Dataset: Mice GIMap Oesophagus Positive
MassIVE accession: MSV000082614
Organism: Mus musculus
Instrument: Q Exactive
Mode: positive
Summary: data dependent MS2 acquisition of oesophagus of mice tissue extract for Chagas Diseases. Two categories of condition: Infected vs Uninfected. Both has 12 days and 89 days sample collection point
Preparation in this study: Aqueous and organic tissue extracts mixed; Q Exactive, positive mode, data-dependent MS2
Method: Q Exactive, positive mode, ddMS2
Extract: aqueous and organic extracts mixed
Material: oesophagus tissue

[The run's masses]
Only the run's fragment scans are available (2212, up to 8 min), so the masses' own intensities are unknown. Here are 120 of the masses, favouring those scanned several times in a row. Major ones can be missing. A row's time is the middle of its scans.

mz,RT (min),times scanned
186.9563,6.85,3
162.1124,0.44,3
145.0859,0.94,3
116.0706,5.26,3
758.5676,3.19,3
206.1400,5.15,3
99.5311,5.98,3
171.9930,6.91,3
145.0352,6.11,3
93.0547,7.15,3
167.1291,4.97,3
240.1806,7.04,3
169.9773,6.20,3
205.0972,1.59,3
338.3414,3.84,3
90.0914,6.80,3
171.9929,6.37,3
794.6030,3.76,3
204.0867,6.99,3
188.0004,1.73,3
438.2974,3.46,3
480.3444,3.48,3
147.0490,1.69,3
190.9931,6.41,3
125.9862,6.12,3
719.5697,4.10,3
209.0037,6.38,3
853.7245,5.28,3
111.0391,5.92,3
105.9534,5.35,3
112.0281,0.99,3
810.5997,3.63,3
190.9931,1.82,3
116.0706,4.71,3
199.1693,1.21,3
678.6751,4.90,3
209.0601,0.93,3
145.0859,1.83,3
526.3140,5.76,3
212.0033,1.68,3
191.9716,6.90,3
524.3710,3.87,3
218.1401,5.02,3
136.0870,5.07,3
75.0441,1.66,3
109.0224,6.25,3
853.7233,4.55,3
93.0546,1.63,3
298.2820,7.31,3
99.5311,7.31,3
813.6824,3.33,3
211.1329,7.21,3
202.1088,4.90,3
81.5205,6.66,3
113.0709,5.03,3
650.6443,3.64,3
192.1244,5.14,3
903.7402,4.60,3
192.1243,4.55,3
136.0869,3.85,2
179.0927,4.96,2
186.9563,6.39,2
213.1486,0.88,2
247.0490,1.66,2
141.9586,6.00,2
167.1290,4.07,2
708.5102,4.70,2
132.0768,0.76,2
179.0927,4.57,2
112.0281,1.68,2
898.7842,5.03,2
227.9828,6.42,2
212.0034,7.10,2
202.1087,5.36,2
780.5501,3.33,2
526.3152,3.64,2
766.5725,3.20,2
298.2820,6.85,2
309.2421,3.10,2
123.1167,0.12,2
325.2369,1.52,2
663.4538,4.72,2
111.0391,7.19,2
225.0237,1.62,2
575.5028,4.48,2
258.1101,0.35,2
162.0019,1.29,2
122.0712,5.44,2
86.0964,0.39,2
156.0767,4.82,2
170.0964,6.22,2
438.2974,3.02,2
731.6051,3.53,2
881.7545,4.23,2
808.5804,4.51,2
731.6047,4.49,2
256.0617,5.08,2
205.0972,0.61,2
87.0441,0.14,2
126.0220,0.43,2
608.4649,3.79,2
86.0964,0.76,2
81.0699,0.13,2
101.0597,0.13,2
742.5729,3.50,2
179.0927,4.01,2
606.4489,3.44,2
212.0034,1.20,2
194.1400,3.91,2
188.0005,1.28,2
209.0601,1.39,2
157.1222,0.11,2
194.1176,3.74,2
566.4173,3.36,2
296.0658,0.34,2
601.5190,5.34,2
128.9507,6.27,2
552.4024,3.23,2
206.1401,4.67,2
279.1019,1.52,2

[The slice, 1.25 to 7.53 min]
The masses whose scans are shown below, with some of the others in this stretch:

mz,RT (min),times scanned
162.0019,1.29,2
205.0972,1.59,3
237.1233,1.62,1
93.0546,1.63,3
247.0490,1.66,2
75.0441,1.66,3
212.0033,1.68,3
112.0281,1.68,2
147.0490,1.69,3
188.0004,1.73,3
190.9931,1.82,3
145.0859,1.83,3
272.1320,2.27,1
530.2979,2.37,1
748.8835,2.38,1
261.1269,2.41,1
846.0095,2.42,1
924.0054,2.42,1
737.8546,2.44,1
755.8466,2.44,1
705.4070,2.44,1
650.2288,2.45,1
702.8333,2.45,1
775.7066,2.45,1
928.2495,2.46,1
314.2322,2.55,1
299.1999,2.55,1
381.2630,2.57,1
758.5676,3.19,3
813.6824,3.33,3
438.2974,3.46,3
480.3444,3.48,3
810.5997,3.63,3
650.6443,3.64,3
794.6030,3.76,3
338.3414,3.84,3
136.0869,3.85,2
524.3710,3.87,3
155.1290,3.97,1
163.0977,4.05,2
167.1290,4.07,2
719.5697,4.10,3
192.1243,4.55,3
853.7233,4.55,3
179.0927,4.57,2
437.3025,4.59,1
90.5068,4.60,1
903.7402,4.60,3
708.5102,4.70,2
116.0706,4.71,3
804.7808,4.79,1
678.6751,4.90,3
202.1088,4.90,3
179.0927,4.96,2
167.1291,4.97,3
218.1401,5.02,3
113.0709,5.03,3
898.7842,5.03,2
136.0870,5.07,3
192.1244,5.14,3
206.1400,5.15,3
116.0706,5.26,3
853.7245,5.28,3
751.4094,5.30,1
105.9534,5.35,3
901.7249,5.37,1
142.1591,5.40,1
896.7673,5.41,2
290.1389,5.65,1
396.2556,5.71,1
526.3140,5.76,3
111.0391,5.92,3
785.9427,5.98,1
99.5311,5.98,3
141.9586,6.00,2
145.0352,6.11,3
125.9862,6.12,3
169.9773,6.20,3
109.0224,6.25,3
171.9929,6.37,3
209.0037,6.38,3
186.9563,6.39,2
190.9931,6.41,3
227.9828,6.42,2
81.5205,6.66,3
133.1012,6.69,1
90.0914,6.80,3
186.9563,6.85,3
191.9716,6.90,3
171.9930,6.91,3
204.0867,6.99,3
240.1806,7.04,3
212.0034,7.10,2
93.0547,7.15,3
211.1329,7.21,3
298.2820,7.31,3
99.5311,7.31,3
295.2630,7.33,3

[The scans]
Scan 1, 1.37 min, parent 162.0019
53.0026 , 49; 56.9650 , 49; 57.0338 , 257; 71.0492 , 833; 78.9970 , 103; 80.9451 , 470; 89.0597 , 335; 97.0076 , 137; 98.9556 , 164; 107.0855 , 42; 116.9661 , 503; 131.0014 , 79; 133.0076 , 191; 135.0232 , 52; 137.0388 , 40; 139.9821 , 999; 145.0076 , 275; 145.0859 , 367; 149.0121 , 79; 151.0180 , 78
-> No annotation.

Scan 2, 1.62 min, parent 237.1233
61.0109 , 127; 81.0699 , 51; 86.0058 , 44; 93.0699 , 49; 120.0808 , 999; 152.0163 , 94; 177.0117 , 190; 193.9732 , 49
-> C12H17N2O3+; most likely C12H16N2O3 as [M+H]+. No structure assigned. Estimated probability 0.81. Likely class: Carboxylic acids and derivatives.
Candidates for C12H16N2O3 [M+H]+, with the chance of each: beta-Ala-Phe, NCCC(=O)NC(Cc1ccccc1)C(=O)O (0.05); Ala-phe, CC(N)C(=O)NC(Cc1ccccc1)C(=O)O (0.05); other (0.90)
Peak assignments: 81.0699 C6H9+ (loss of C6H8N2O3); 93.0699 C7H9+ (loss of C5H8N2O3); 120.0808 C8H10N+ (loss of C4H7NO3)

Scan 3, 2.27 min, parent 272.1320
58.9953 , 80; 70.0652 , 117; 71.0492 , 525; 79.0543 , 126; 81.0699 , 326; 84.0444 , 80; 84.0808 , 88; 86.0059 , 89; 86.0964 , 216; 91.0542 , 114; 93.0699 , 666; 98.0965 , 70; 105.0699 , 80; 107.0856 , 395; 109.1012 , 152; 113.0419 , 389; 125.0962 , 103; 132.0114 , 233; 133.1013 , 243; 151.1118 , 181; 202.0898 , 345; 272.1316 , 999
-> Ranked ion formulas (unconfirmed): C13H22NO3S+, score 0.74. The first would be C13H21NO3S as [M+H]+. Under C13H22NO3S+: fragment formulas: 202.0898 C9H16NO2S+, 151.1118 C10H15O+, 133.1013 C10H13+, 132.0114 C4H6NO2S+, 125.0962 C8H13O+, 113.0419 C6H9S+, 109.1012 C8H13+, 107.0856 C8H11+, 105.0699 C8H9+, 98.0965 C6H12N+, 93.0699 C7H9+, 91.0542 C7H7+, 86.0964 C5H12N+, 86.0059 C3H4NS+, 84.0808 C5H10N+, 84.0444 C4H6NO+, 81.0699 C6H9+, 79.0543 C6H7+, 71.0492 C4H7O+, 70.0652 C4H8N+, 58.9953 C2H3S+.

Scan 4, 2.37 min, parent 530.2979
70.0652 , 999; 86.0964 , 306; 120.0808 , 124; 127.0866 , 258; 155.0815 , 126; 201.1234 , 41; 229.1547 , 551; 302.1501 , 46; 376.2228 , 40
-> Tentatively CCC(C)C(NC(=O)C1CCCN1C(=O)CNC(=O)C1CCCN1C(=O)C(N)Cc1ccccc1)C(=O)O or a related isomer (C27H39N5O6, [M+H]+). Estimated probability 0.53. Likely class: Polypeptides.
Candidates for C27H39N5O6 [M+H]+, with the chance of each: CCC(C)C(NC(=O)C1CCCN1C(=O)CNC(=O)C1CCCN1C(=O)C(N)Cc1ccccc1)C(=O)O (0.40); CC(C)CC(NC(=O)C1CCCN1C(=O)CNC(=O)C1CCCN1C(=O)C(N)Cc1ccccc1)C(=O)O (in silico) (0.04); other (0.56)
Peak assignments: 70.0652 C4H8N+; 86.0964 C5H12N+; 120.0808 C8H10N+; 127.0866 C6H11N2O+; 155.0815 C7H11N2O2+; 201.1234 C9H17N2O3+; 229.1547 C11H21N2O3+; 302.1501 C16H20N3O3+; 376.2228 C20H30N3O4+ (loss of C7H10N2O2)

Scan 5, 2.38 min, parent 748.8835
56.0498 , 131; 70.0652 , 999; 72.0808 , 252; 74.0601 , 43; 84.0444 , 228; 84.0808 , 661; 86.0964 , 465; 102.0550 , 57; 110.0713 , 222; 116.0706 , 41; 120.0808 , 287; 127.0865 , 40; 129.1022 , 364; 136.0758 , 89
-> By mass alone: 136.0758 C8H10NO+, 129.1022 C6H13N2O+, 120.0808 C8H10N+, 110.0713 C5H8N3+, 102.0550 C4H8NO2+, 86.0964 C5H12N+, 84.0808 C5H10N+, 84.0444 C4H6NO+, 72.0808 C4H10N+, 70.0652 C4H8N+, 56.0498 C3H6N+.

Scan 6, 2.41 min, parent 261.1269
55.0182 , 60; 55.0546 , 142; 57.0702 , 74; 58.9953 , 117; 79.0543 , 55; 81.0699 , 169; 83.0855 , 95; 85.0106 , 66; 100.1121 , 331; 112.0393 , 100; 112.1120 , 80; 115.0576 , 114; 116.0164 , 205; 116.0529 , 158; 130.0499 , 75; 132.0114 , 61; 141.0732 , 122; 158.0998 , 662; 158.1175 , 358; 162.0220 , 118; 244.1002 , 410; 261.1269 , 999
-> Tentatively 2-[(2-pentyl-1,3-thiazolidine-4-carbonyl)amino]acetic acid, CCCCCC1NC(C(=O)NCC(=O)O)CS1 or a related isomer (C11H20N2O3S, [M+H]+). Estimated probability 0.65. Likely class: Carboxylic acids and derivatives.
Peak assignments: 55.0182 C3H3O+; 55.0546 C4H7+; 57.0702 C4H9+; 58.9953 C2H3S+; 79.0543 C6H7+ (loss of C5H14N2O3S); 81.0699 C6H9+ (loss of C5H12N2O3S); 83.0855 C6H11+ (loss of C5H10N2O3S); 85.0106 C4H5S+ (loss of C7H16N2O3); 100.1121 C6H14N+ (loss of C5H7NO3S); 112.0393 C5H6NO2+ (loss of C6H15NOS); 112.1120 C7H14N+ (loss of C4H7NO3S); 115.0576 C6H11S+ (loss of C5H10N2O3); 116.0164 C4H6NOS+ (loss of C7H15NO2); 116.0529 C5H10NS+ (loss of C6H11NO3); 130.0499 C5H8NO3+ (loss of C6H13NS); 132.0114 C4H6NO2S+ (loss of C7H15NO); 141.0732 C8H13S+ (loss of C3H8N2O3); 158.0998 C8H16NS+ (loss of C3H5NO3); 158.1175 C8H16NO2+ (loss of C3H5NOS); 162.0220 C5H8NO3S+ (loss of C6H13N); 244.1002 C11H18NO3S+ (loss of NH3); 261.1269 precursor

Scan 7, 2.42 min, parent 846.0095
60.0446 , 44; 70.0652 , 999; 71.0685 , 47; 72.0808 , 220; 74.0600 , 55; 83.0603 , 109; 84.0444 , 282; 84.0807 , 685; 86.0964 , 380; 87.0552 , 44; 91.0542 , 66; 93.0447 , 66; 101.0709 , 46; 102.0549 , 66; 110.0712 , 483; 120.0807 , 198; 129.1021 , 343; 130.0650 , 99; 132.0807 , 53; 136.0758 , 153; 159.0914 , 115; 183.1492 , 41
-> By mass alone: 159.0914 C10H11N2+, 136.0758 C8H10NO+, 132.0807 C9H10N+, 130.0650 C9H8N+, 129.1021 C6H13N2O+, 120.0807 C8H10N+, 110.0712 C5H8N3+, 102.0549 C4H8NO2+, 93.0447 C5H5N2+, 91.0542 C7H7+, 86.0964 C5H12N+, 84.0807 C5H10N+, 84.0444 C4H6NO+, 83.0603 C4H7N2+, 74.0600 C3H8NO+, 72.0808 C4H10N+, 70.0652 C4H8N+.

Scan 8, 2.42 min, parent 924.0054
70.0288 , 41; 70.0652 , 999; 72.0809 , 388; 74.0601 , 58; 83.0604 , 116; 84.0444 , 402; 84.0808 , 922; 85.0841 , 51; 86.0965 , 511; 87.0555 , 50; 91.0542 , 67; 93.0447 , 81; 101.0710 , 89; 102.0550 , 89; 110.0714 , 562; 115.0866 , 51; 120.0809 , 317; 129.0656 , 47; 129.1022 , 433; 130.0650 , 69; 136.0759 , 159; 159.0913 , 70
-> By mass alone: 159.0913 C10H11N2+, 136.0759 C8H10NO+, 130.0650 C9H8N+, 129.1022 C6H13N2O+, 120.0809 C8H10N+, 115.0866 C5H11N2O+, 110.0714 C5H8N3+, 102.0550 C4H8NO2+, 101.0710 C4H9N2O+, 93.0447 C5H5N2+, 91.0542 C7H7+, 87.0555 C3H7N2O+, 86.0965 C5H12N+, 84.0808 C5H10N+, 84.0444 C4H6NO+, 83.0604 C4H7N2+, 74.0601 C3H8NO+, 72.0809 C4H10N+, 70.0652 C4H8N+.

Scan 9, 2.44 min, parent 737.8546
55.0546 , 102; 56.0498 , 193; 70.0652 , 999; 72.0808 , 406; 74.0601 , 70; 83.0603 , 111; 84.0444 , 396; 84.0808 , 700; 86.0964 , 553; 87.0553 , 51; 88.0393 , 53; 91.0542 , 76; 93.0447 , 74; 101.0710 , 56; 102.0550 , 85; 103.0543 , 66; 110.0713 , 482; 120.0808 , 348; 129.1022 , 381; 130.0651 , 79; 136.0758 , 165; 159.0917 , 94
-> By mass alone: 159.0917 C10H11N2+, 136.0758 C8H10NO+, 130.0651 C9H8N+, 129.1022 C6H13N2O+, 120.0808 C8H10N+, 110.0713 C5H8N3+, 103.0543 C8H7+, 102.0550 C4H8NO2+, 101.0710 C4H9N2O+, 93.0447 C5H5N2+, 91.0542 C7H7+, 88.0393 C3H6NO2+, 87.0553 C3H7N2O+, 86.0964 C5H12N+, 84.0808 C5H10N+, 84.0444 C4H6NO+, 83.0603 C4H7N2+, 74.0601 C3H8NO+, 72.0808 C4H10N+, 70.0652 C4H8N+, 56.0498 C3H6N+, 55.0546 C4H7+.

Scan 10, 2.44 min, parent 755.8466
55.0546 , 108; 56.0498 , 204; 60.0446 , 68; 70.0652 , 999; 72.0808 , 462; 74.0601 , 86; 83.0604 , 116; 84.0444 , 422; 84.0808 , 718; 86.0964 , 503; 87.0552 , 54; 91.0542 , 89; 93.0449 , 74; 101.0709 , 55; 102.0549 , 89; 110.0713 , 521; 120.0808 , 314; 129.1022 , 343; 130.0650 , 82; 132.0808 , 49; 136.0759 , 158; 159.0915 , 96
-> By mass alone: 159.0915 C10H11N2+, 136.0759 C8H10NO+, 130.0650 C9H8N+, 129.1022 C6H13N2O+, 120.0808 C8H10N+, 110.0713 C5H8N3+, 102.0549 C4H8NO2+, 101.0709 C4H9N2O+, 93.0449 C5H5N2+, 91.0542 C7H7+, 87.0552 C3H7N2O+, 86.0964 C5H12N+, 84.0808 C5H10N+, 84.0444 C4H6NO+, 83.0604 C4H7N2+, 74.0601 C3H8NO+, 72.0808 C4H10N+, 70.0652 C4H8N+, 60.0446 C2H6NO+, 56.0498 C3H6N+, 55.0546 C4H7+.

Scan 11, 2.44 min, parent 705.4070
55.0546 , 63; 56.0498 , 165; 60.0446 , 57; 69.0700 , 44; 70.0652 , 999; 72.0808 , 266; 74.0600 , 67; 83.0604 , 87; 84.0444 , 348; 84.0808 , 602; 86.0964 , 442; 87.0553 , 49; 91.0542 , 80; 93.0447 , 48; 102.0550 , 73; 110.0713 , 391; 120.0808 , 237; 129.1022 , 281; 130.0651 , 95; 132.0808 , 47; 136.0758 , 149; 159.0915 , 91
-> By mass alone: 159.0915 C10H11N2+, 136.0758 C8H10NO+, 130.0651 C9H8N+, 129.1022 C6H13N2O+, 120.0808 C8H10N+, 110.0713 C5H8N3+, 102.0550 C4H8NO2+, 91.0542 C7H7+, 86.0964 C5H12N+, 84.0808 C5H10N+, 84.0444 C4H6NO+, 83.0604 C4H7N2+, 74.0600 C3H8NO+, 72.0808 C4H10N+, 70.0652 C4H8N+, 60.0446 C2H6NO+, 56.0498 C3H6N+, 55.0546 C4H7+. Ranked ion formulas (unconfirmed): C36H57N4O10+, score 0.14.

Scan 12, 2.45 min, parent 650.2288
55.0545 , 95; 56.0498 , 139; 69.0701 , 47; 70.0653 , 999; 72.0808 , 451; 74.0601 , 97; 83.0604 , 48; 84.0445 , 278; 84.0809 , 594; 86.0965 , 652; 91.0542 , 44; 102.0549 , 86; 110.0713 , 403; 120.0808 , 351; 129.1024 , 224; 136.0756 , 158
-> Ion formula probably C34H38Cl2N5O4+. Estimated probability 0.54.
Candidates for C34H37Cl2N5O4 [M+H]+, with the chance of each: C=CC(=O)Nc1cc(-c2cc3c(cn2)cc(-c2c(Cl)c(OC)cc(OC)c2Cl)c(=O)n3CC)c(C)cc1N1CCN(CC)CC1 (0.16); other (0.84)
Peak assignments: 55.0545 C4H7+; 56.0498 C3H6N+; 69.0701 C5H9+; 70.0653 C4H8N+; 72.0808 C4H10N+; 74.0601 C3H8NO+; 83.0604 C4H7N2+; 84.0445 C4H6NO+; 84.0809 C5H10N+; 86.0965 C5H12N+; 91.0542 C7H7+; 102.0549 C4H8NO2+; 110.0713 C5H8N3+; 120.0808 C8H10N+; 129.1024 C6H13N2O+; 136.0756 C8H10NO+

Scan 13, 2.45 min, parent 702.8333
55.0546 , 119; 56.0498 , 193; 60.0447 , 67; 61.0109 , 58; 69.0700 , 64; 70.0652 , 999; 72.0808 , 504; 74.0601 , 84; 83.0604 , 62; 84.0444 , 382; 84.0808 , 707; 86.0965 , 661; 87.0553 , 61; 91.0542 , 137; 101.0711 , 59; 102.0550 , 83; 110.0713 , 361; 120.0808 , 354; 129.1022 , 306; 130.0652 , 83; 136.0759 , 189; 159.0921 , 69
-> By mass alone: 159.0921 C10H11N2+, 136.0759 C8H10NO+, 130.0652 C9H8N+, 129.1022 C6H13N2O+, 120.0808 C8H10N+, 110.0713 C5H8N3+, 102.0550 C4H8NO2+, 101.0711 C4H9N2O+, 91.0542 C7H7+, 87.0553 C3H7N2O+, 86.0965 C5H12N+, 84.0808 C5H10N+, 84.0444 C4H6NO+, 83.0604 C4H7N2+, 74.0601 C3H8NO+, 72.0808 C4H10N+, 70.0652 C4H8N+, 69.0700 C5H9+, 60.0447 C2H6NO+, 56.0498 C3H6N+, 55.0546 C4H7+.

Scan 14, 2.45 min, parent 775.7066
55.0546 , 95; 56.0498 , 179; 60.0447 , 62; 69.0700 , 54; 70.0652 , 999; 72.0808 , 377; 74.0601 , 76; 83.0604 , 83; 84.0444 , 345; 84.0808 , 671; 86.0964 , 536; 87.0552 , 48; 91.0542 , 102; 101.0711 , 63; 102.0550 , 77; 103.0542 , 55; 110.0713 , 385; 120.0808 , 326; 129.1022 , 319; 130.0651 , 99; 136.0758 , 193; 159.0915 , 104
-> By mass alone: 159.0915 C10H11N2+, 136.0758 C8H10NO+, 130.0651 C9H8N+, 129.1022 C6H13N2O+, 120.0808 C8H10N+, 110.0713 C5H8N3+, 103.0542 C8H7+, 102.0550 C4H8NO2+, 101.0711 C4H9N2O+, 91.0542 C7H7+, 86.0964 C5H12N+, 84.0808 C5H10N+, 84.0444 C4H6NO+, 83.0604 C4H7N2+, 74.0601 C3H8NO+, 72.0808 C4H10N+, 70.0652 C4H8N+, 69.0700 C5H9+, 60.0447 C2H6NO+, 56.0498 C3H6N+, 55.0546 C4H7+.

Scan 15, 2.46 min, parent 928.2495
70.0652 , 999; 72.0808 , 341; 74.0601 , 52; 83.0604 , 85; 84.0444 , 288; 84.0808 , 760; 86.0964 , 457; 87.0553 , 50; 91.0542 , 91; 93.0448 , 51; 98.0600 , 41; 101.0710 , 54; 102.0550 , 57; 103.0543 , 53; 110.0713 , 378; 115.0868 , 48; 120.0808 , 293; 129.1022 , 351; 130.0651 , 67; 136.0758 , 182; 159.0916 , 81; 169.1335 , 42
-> By mass alone: 159.0916 C10H11N2+, 136.0758 C8H10NO+, 130.0651 C9H8N+, 129.1022 C6H13N2O+, 120.0808 C8H10N+, 110.0713 C5H8N3+, 103.0543 C8H7+, 102.0550 C4H8NO2+, 101.0710 C4H9N2O+, 93.0448 C5H5N2+, 91.0542 C7H7+, 86.0964 C5H12N+, 84.0808 C5H10N+, 84.0444 C4H6NO+, 83.0604 C4H7N2+, 74.0601 C3H8NO+, 72.0808 C4H10N+, 70.0652 C4H8N+.

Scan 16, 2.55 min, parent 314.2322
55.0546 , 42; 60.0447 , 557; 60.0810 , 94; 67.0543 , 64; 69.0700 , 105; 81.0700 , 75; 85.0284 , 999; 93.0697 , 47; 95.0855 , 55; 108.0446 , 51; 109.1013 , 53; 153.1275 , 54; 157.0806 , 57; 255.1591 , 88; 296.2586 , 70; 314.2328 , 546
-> Lipid: CAR 10:1 (C17H31NO4, [M+H]+).
Peak assignments: 55.0546 C4H7+; 60.0447 C2H6NO+; 60.0810 C3H10N+; 67.0543 C5H7+; 69.0700 C5H9+; 81.0700 C6H9+; 85.0284 C4H5O2+; 93.0697 C7H9+; 95.0855 C7H11+; 108.0446 C6H6NO+; 109.1013 C8H13+; 153.1275 C10H17O+ (loss of C7H15NO3); 255.1591 C14H23O4+ (loss of C3H9N); 314.2328 precursor

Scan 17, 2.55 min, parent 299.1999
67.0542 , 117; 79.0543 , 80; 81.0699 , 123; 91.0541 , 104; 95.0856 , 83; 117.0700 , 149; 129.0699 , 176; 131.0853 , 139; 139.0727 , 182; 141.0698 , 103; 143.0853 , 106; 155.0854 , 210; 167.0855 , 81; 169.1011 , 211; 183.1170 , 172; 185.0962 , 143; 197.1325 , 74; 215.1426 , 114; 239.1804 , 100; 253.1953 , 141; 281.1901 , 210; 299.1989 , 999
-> The ion is C20H27O2+. Estimated probability 1.00.
Peak assignments: 67.0542 C5H7+; 79.0543 C6H7+; 81.0699 C6H9+; 91.0541 C7H7+; 95.0856 C7H11+; 117.0700 C9H9+ (loss of C11H18O2); 129.0699 C10H9+ (loss of C10H18O2); 131.0853 C10H11+ (loss of C10H16O2); 141.0698 C11H9+ (loss of C9H18O2); 143.0853 C11H11+ (loss of C9H16O2); 155.0854 C12H11+ (loss of C8H16O2); 167.0855 C13H11+ (loss of C7H16O2); 169.1011 C13H13+ (loss of C7H14O2); 183.1170 C14H15+ (loss of C6H12O2); 185.0962 C13H13O+ (loss of C7H14O); 197.1325 C15H17+ (loss of C5H10O2); 215.1426 C15H19O+ (loss of C5H8O); 239.1804 C18H23+ (loss of C2H4O2); 253.1953 C19H25+ (loss of CH2O2); 281.1901 C20H25O+ (loss of H2O); 299.1989 precursor

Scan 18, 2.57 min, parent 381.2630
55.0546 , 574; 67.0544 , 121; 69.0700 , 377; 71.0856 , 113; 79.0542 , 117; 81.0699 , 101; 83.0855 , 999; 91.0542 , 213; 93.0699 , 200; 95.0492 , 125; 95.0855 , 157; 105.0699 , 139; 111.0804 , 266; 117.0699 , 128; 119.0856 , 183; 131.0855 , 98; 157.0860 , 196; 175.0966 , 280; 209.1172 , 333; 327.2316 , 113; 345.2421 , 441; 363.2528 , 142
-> The ion is C22H37O5+. Estimated probability 0.99. Likely class: Fatty Acyls.
Peak assignments: 55.0546 C4H7+; 67.0544 C5H7+; 69.0700 C5H9+; 71.0856 C5H11+; 79.0542 C6H7+; 81.0699 C6H9+; 83.0855 C6H11+; 91.0542 C7H7+; 93.0699 C7H9+; 95.0492 C6H7O+; 95.0855 C7H11+; 105.0699 C8H9+; 111.0804 C7H11O+; 117.0699 C9H9+; 119.0856 C9H11+; 131.0855 C10H11+; 157.0860 C8H13O3+; 175.0966 C8H15O4+; 209.1172 C12H17O3+ (loss of C10H20O2); 327.2316 C22H31O2+ (loss of 3 H2O); 345.2421 C22H33O3+ (loss of 2 H2O); 363.2528 C22H35O4+ (loss of H2O)

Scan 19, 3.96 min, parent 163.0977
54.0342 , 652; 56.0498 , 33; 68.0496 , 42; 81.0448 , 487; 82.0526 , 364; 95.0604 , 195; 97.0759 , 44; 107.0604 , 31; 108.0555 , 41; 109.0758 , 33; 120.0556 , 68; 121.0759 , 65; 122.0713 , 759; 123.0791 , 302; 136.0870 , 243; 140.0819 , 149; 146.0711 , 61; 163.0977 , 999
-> The ion is C8H11N4+. Estimated probability 1.00.
Peak assignments: 54.0342 C3H4N+ (loss of C5H7N3); 56.0498 C3H6N+ (loss of C5H5N3); 68.0496 C4H6N+ (loss of C4H5N3); 81.0448 C4H5N2+ (loss of C4H6N2); 95.0604 C5H7N2+ (loss of C3H4N2); 97.0759 C5H9N2+ (loss of C3H2N2); 107.0604 C6H7N2+ (loss of C2H4N2); 108.0555 C5H6N3+ (loss of C3H5N); 109.0758 C6H9N2+ (loss of C2H2N2); 120.0556 C6H6N3+ (loss of C2H5N); 121.0759 C7H9N2+ (loss of CH2N2); 122.0713 C6H8N3+ (loss of C2H3N); 123.0791 C6H9N3+•; 136.0870 C7H10N3+ (loss of HCN); 146.0711 C8H8N3+ (loss of NH3); 163.0977 precursor

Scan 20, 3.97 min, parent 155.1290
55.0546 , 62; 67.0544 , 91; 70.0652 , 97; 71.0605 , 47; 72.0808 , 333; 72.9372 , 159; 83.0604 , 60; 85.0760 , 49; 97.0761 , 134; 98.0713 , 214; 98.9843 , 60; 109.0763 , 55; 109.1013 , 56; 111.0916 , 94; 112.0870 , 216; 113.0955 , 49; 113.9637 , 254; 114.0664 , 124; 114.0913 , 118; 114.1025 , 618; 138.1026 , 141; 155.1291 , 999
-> The ion is C7H15N4+. Estimated probability 0.98.
Peak assignments: 55.0546 C4H7+ (loss of C3H8N4); 67.0544 C5H7+ (loss of C2H8N4); 70.0652 C4H8N+ (loss of C3H7N3); 71.0605 C3H7N2+ (loss of C4H8N2); 72.0808 C4H10N+ (loss of C3H5N3); 83.0604 C4H7N2+ (loss of C3H8N2); 85.0760 C4H9N2+ (loss of C3H6N2); 97.0761 C5H9N2+ (loss of C2H6N2); 98.0713 C4H8N3+ (loss of C3H7N); 109.0763 C6H9N2+ (loss of CH6N2); 111.0916 C6H11N2+ (loss of CH4N2); 112.0870 C5H10N3+ (loss of C2H5N); 114.1025 C5H12N3+ (loss of C2H3N); 138.1026 C7H12N3+ (loss of NH3); 155.1291 precursor

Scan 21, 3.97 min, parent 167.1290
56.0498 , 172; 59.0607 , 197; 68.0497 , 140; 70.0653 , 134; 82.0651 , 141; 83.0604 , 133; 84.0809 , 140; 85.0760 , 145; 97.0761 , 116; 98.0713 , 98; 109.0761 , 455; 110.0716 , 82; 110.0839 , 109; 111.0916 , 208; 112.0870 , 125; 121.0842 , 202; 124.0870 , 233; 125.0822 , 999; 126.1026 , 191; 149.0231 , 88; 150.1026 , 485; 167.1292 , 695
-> The ion is C8H15N4+. Estimated probability 1.00.
Peak assignments: 56.0498 C3H6N+ (loss of C5H9N3); 59.0607 C2H7N2+ (loss of C6H8N2); 68.0497 C4H6N+ (loss of C4H9N3); 70.0653 C4H8N+ (loss of C4H7N3); 82.0651 C5H8N+ (loss of C3H7N3); 83.0604 C4H7N2+ (loss of C4H8N2); 84.0809 C5H10N+ (loss of C3H5N3); 85.0760 C4H9N2+ (loss of C4H6N2); 97.0761 C5H9N2+ (loss of C3H6N2); 98.0713 C4H8N3+ (loss of C4H7N); 109.0761 C6H9N2+ (loss of C2H6N2); 110.0716 C5H8N3+ (loss of C3H7N); 111.0916 C6H11N2+ (loss of C2H4N2); 112.0870 C5H10N3+ (loss of C3H5N); 124.0870 C6H10N3+ (loss of C2H5N); 125.0822 C5H9N4+ (loss of C3H6); 126.1026 C6H12N3+ (loss of C2H3N); 150.1026 C8H12N3+ (loss of NH3); 167.1292 precursor

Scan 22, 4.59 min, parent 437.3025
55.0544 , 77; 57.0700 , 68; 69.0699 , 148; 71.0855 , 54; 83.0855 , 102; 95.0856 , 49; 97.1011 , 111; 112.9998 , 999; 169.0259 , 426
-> C22H46O6P+; most likely C22H45O6P as [M+H]+. No structure assigned. Estimated probability 0.82. Likely class: Glycerophospholipids.
Candidates for C22H45O6P [M+H]+, with the chance of each: CCCCCCCCC=CCCCCCCCCOCC(O)COP(=O)(O)OC (in silico) (0.18); other (0.82)
Peak assignments: 55.0544 C4H7+; 57.0700 C4H9+; 69.0699 C5H9+; 71.0855 C5H11+; 83.0855 C6H11+; 95.0856 C7H11+; 97.1011 C7H13+; 112.9998 CH6O4P+; 169.0259 C4H10O5P+

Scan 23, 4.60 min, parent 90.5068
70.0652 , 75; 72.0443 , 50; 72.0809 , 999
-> Unknown.

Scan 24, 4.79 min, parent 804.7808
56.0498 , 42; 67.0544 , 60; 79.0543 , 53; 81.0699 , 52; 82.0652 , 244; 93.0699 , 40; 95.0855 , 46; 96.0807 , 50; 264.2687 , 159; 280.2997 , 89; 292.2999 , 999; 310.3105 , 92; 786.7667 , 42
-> C52H102NO4+; most likely C52H101NO4 as [M+H]+. No structure assigned. Estimated probability 0.72.
Peak assignments: 56.0498 C3H6N+; 67.0544 C5H7+; 79.0543 C6H7+; 81.0699 C6H9+; 82.0652 C5H8N+; 93.0699 C7H9+; 95.0855 C7H11+; 96.0807 C6H10N+; 264.2687 C18H34N+; 280.2997 C19H38N+; 292.2999 C20H38N+; 310.3105 C20H40NO+

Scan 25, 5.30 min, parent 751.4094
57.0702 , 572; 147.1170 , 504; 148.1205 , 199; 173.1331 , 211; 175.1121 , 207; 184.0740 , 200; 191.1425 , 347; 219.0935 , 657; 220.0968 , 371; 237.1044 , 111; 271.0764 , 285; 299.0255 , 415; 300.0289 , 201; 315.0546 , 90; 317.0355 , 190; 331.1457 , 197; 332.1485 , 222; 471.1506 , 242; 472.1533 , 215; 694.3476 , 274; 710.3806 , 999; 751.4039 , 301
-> By mass alone: 173.1331 C13H17+, 147.1170 C11H15+, 57.0702 C4H9+.

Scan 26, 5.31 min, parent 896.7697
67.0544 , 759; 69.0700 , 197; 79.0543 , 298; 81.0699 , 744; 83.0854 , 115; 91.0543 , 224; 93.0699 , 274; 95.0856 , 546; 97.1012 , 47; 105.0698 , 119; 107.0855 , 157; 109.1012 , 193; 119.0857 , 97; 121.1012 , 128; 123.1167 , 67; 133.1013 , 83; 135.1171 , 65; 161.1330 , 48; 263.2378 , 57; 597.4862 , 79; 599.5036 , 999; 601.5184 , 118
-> Lipid: TG 54:6 (C57H98O6, [M+NH4]+). Sum composition; the individual chains are not resolved.
Peak assignments: 67.0544 C5H7+; 69.0700 C5H9+; 79.0543 C6H7+; 81.0699 C6H9+; 83.0854 C6H11+; 91.0543 C7H7+; 93.0699 C7H9+; 95.0856 C7H11+; 97.1012 C7H13+; 105.0698 C8H9+; 107.0855 C8H11+; 109.1012 C8H13+; 119.0857 C9H11+; 121.1012 C9H13+; 123.1167 C9H15+; 133.1013 C10H13+; 135.1171 C10H15+; 161.1330 C12H17+; 263.2378 C18H31O+; 597.4862 C39H65O4+; 599.5036 C39H67O4+; 601.5184 C39H69O4+

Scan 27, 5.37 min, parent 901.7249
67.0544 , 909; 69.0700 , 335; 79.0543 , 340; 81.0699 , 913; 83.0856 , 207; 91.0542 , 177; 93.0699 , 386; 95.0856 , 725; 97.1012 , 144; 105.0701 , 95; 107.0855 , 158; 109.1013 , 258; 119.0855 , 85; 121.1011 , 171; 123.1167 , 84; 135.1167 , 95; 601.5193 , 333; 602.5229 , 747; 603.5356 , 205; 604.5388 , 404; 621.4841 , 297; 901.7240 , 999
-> Elutes with scan 26, and the two masses fit one molecule, C57H98O6, as [M+NH4]+ there and [M+Na]+ here. That would make the ion C57H98NaO6+.
Peak assignments: 67.0544 C5H7+; 69.0700 C5H9+; 79.0543 C6H7+; 81.0699 C6H9+; 83.0856 C6H11+; 91.0542 C7H7+; 93.0699 C7H9+; 95.0856 C7H11+; 97.1012 C7H13+; 105.0701 C8H9+; 107.0855 C8H11+; 109.1013 C8H13+; 119.0855 C9H11+; 121.1011 C9H13+; 123.1167 C9H15+; 135.1167 C10H15+; 601.5193 C39H69O4+; 603.5356 C39H71O4+; 621.4841 C39H66NaO4+; 901.7240 precursor

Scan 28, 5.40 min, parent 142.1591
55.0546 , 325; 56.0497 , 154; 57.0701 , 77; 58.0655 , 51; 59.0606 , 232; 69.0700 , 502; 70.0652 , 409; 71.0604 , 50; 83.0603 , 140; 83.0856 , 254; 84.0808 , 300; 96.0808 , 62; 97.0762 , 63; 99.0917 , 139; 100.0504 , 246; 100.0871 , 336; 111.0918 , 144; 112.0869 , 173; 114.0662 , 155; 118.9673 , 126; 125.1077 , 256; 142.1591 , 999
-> The ion is C9H20N+.

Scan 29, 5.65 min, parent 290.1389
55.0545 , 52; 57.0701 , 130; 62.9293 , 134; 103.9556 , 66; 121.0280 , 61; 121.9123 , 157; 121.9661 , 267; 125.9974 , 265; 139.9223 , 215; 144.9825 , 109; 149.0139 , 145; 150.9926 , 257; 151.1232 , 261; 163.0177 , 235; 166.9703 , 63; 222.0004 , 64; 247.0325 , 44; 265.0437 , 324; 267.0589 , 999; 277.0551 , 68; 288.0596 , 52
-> By mass alone: 151.1232 C9H15N2+, 121.0280 C7H5O2+, 57.0701 C4H9+, 55.0545 C4H7+.

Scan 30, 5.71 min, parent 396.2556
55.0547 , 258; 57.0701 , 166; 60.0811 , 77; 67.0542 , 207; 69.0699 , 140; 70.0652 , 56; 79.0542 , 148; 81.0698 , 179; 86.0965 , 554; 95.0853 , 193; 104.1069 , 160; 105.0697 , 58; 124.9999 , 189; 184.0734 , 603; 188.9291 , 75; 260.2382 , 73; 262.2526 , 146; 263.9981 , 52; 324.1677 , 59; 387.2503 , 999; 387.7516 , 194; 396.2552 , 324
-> By mass alone: 105.0697 C8H9+, 104.1069 C5H14NO+, 95.0853 C7H11+, 86.0965 C5H12N+, 81.0698 C6H9+, 79.0542 C6H7+, 70.0652 C4H8N+, 69.0699 C5H9+, 67.0542 C5H7+, 60.0811 C3H10N+, 57.0701 C4H9+, 55.0547 C4H7+.

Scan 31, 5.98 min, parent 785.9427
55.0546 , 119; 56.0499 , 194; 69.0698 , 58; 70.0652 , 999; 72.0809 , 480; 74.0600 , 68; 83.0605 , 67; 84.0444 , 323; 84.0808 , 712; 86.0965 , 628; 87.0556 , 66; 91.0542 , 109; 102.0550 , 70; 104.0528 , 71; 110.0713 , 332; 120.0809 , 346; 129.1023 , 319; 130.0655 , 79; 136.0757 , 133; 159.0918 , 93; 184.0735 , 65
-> By mass alone: 159.0918 C10H11N2+, 136.0757 C8H10NO+, 130.0655 C9H8N+, 129.1023 C6H13N2O+, 120.0809 C8H10N+, 110.0713 C5H8N3+, 102.0550 C4H8NO2+, 91.0542 C7H7+, 87.0556 C3H7N2O+, 86.0965 C5H12N+, 84.0808 C5H10N+, 84.0444 C4H6NO+, 83.0605 C4H7N2+, 74.0600 C3H8NO+, 72.0809 C4H10N+, 70.0652 C4H8N+, 69.0698 C5H9+, 56.0499 C3H6N+, 55.0546 C4H7+.

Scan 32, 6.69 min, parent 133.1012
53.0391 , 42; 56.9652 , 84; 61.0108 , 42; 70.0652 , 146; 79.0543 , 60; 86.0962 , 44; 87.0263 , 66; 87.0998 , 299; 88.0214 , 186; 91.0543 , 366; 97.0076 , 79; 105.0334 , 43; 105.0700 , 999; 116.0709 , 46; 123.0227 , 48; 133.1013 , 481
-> Neutral losses: C2H4 to 105.0700, C3H6 to 91.0543. By mass alone: 105.0700 C8H9+, 91.0543 C7H7+, 79.0543 C6H7+.

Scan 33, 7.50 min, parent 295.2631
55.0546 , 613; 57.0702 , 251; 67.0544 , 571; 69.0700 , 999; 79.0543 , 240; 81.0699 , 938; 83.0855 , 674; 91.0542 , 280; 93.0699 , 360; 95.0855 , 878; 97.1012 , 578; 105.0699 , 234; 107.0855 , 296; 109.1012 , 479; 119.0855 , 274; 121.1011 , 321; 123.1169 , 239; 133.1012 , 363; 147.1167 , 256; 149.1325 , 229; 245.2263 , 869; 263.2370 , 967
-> Tentatively the lipid FA 18:1;O methyl ester (C19H36O3, [M+H-H2O]+). Estimated probability 0.66.
Peak assignments: 55.0546 C4H7+; 57.0702 C4H9+; 67.0544 C5H7+; 69.0700 C5H9+; 79.0543 C6H7+; 81.0699 C6H9+; 83.0855 C6H11+; 91.0542 C7H7+; 93.0699 C7H9+; 95.0855 C7H11+; 97.1012 C7H13+ (loss of C12H22O2); 105.0699 C8H9+; 107.0855 C8H11+ (loss of C11H24O2); 109.1012 C8H13+ (loss of C11H22O2); 119.0855 C9H11+; 121.1011 C9H13+ (loss of C10H22O2); 123.1169 C9H15+ (loss of C10H20O2); 133.1012 C10H13+; 147.1167 C11H15+; 149.1325 C11H17+ (loss of C8H18O2); 245.2263 C18H29+; 263.2370 C18H31O+ (loss of CH4O)

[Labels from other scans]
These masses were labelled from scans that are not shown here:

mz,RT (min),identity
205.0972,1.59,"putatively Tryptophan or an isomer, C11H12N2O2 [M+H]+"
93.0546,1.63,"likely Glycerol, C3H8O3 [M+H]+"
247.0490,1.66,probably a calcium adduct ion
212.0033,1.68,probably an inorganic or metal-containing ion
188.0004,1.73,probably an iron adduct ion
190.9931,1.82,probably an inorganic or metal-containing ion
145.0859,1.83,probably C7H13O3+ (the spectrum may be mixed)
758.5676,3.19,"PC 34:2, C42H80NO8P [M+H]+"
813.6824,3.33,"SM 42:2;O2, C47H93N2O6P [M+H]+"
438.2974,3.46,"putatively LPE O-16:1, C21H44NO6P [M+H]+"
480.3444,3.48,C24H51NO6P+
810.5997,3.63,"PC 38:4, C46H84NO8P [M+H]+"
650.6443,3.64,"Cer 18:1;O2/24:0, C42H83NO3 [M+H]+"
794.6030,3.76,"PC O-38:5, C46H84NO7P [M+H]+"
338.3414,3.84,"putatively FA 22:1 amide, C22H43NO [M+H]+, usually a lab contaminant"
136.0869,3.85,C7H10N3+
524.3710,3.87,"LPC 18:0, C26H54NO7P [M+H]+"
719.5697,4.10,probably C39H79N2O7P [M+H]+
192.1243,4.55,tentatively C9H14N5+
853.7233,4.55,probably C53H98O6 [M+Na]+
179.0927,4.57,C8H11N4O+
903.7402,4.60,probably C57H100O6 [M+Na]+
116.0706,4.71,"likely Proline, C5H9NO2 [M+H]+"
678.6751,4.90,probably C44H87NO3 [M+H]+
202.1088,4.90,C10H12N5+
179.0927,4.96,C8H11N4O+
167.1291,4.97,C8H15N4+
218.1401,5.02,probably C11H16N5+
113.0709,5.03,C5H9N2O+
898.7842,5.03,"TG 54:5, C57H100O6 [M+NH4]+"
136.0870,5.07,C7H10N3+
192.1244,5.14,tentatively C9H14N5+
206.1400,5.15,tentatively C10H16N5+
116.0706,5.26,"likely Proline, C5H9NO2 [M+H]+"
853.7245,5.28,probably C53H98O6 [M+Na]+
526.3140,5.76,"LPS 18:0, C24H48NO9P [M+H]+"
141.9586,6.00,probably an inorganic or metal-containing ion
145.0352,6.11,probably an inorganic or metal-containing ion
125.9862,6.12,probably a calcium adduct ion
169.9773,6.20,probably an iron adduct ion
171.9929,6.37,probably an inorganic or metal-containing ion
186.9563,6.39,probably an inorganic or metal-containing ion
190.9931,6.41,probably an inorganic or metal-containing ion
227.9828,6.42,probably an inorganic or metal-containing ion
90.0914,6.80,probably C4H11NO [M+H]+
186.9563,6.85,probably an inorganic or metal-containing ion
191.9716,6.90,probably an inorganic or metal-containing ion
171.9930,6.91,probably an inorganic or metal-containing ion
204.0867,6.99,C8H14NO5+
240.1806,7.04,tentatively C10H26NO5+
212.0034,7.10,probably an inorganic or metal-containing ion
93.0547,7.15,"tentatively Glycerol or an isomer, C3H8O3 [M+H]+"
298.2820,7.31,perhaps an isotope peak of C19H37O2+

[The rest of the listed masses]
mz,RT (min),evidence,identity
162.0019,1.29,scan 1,unassigned
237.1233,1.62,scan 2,probably C12H16N2O3 [M+H]+
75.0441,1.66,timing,probably [M+H-H2O]+ of the molecule that gives 93.0546 (likely Glycerol)
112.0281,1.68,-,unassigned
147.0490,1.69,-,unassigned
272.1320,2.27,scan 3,unassigned
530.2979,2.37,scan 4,"tentatively CCC(C)C(NC(=O)C1CCCN1C(=O)CNC(=O)C1CCCN1C(=O)C(N)Cc1ccccc1)C(=O)O or an isomer, C27H39N5O6 [M+H]+"
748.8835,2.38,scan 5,unassigned
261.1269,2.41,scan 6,"tentatively 2-[(2-pentyl-1,3-thiazolidine-4-carbonyl)amino]acetic acid or an isomer, C11H20N2O3S [M+H]+"
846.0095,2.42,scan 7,unassigned
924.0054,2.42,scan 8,unassigned
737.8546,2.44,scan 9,unassigned
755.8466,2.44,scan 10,unassigned
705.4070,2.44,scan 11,unassigned
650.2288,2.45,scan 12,tentatively C34H38Cl2N5O4+
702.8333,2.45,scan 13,unassigned
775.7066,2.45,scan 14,unassigned
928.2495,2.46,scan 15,unassigned
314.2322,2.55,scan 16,"CAR 10:1, C17H31NO4 [M+H]+"
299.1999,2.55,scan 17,C20H27O2+
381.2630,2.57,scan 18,C22H37O5+
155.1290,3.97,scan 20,C7H15N4+
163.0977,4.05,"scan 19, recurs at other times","C8H11N4+ (perhaps background, or a peak's tail)"
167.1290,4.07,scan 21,C8H15N4+
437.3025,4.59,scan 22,probably C22H45O6P [M+H]+
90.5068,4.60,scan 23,unassigned
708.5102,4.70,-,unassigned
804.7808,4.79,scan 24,probably C52H101NO4 [M+H]+
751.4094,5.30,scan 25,unassigned
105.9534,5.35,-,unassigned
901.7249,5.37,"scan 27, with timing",probably [M+Na]+ of the molecule that gives 896.7673 (TG 54:6)
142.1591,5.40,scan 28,probably C9H20N+
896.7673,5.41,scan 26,"TG 54:6, C57H98O6 [M+NH4]+"
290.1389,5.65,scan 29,unassigned
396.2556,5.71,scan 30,unassigned
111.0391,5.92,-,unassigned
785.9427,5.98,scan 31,unassigned
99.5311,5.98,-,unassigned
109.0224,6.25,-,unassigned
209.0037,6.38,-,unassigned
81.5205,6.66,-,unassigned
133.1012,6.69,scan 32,unassigned
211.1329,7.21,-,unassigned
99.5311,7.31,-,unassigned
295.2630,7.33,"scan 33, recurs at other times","tentatively FA 18:1;O methyl ester, C19H36O3 [M+H-H2O]+ (perhaps background, or a peak's tail)"

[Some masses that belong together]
- At 1.63 min, 2 masses probably come from one molecule, likely Glycerol (C3H8O3): 93.0546 [M+H]+ and 75.0441 [M+H-H2O]+.
- At 5.41 min, 2 masses probably come from one molecule, TG 54:6 (C57H98O6): 896.7673 [M+NH4]+ and 901.7249 [M+Na]+.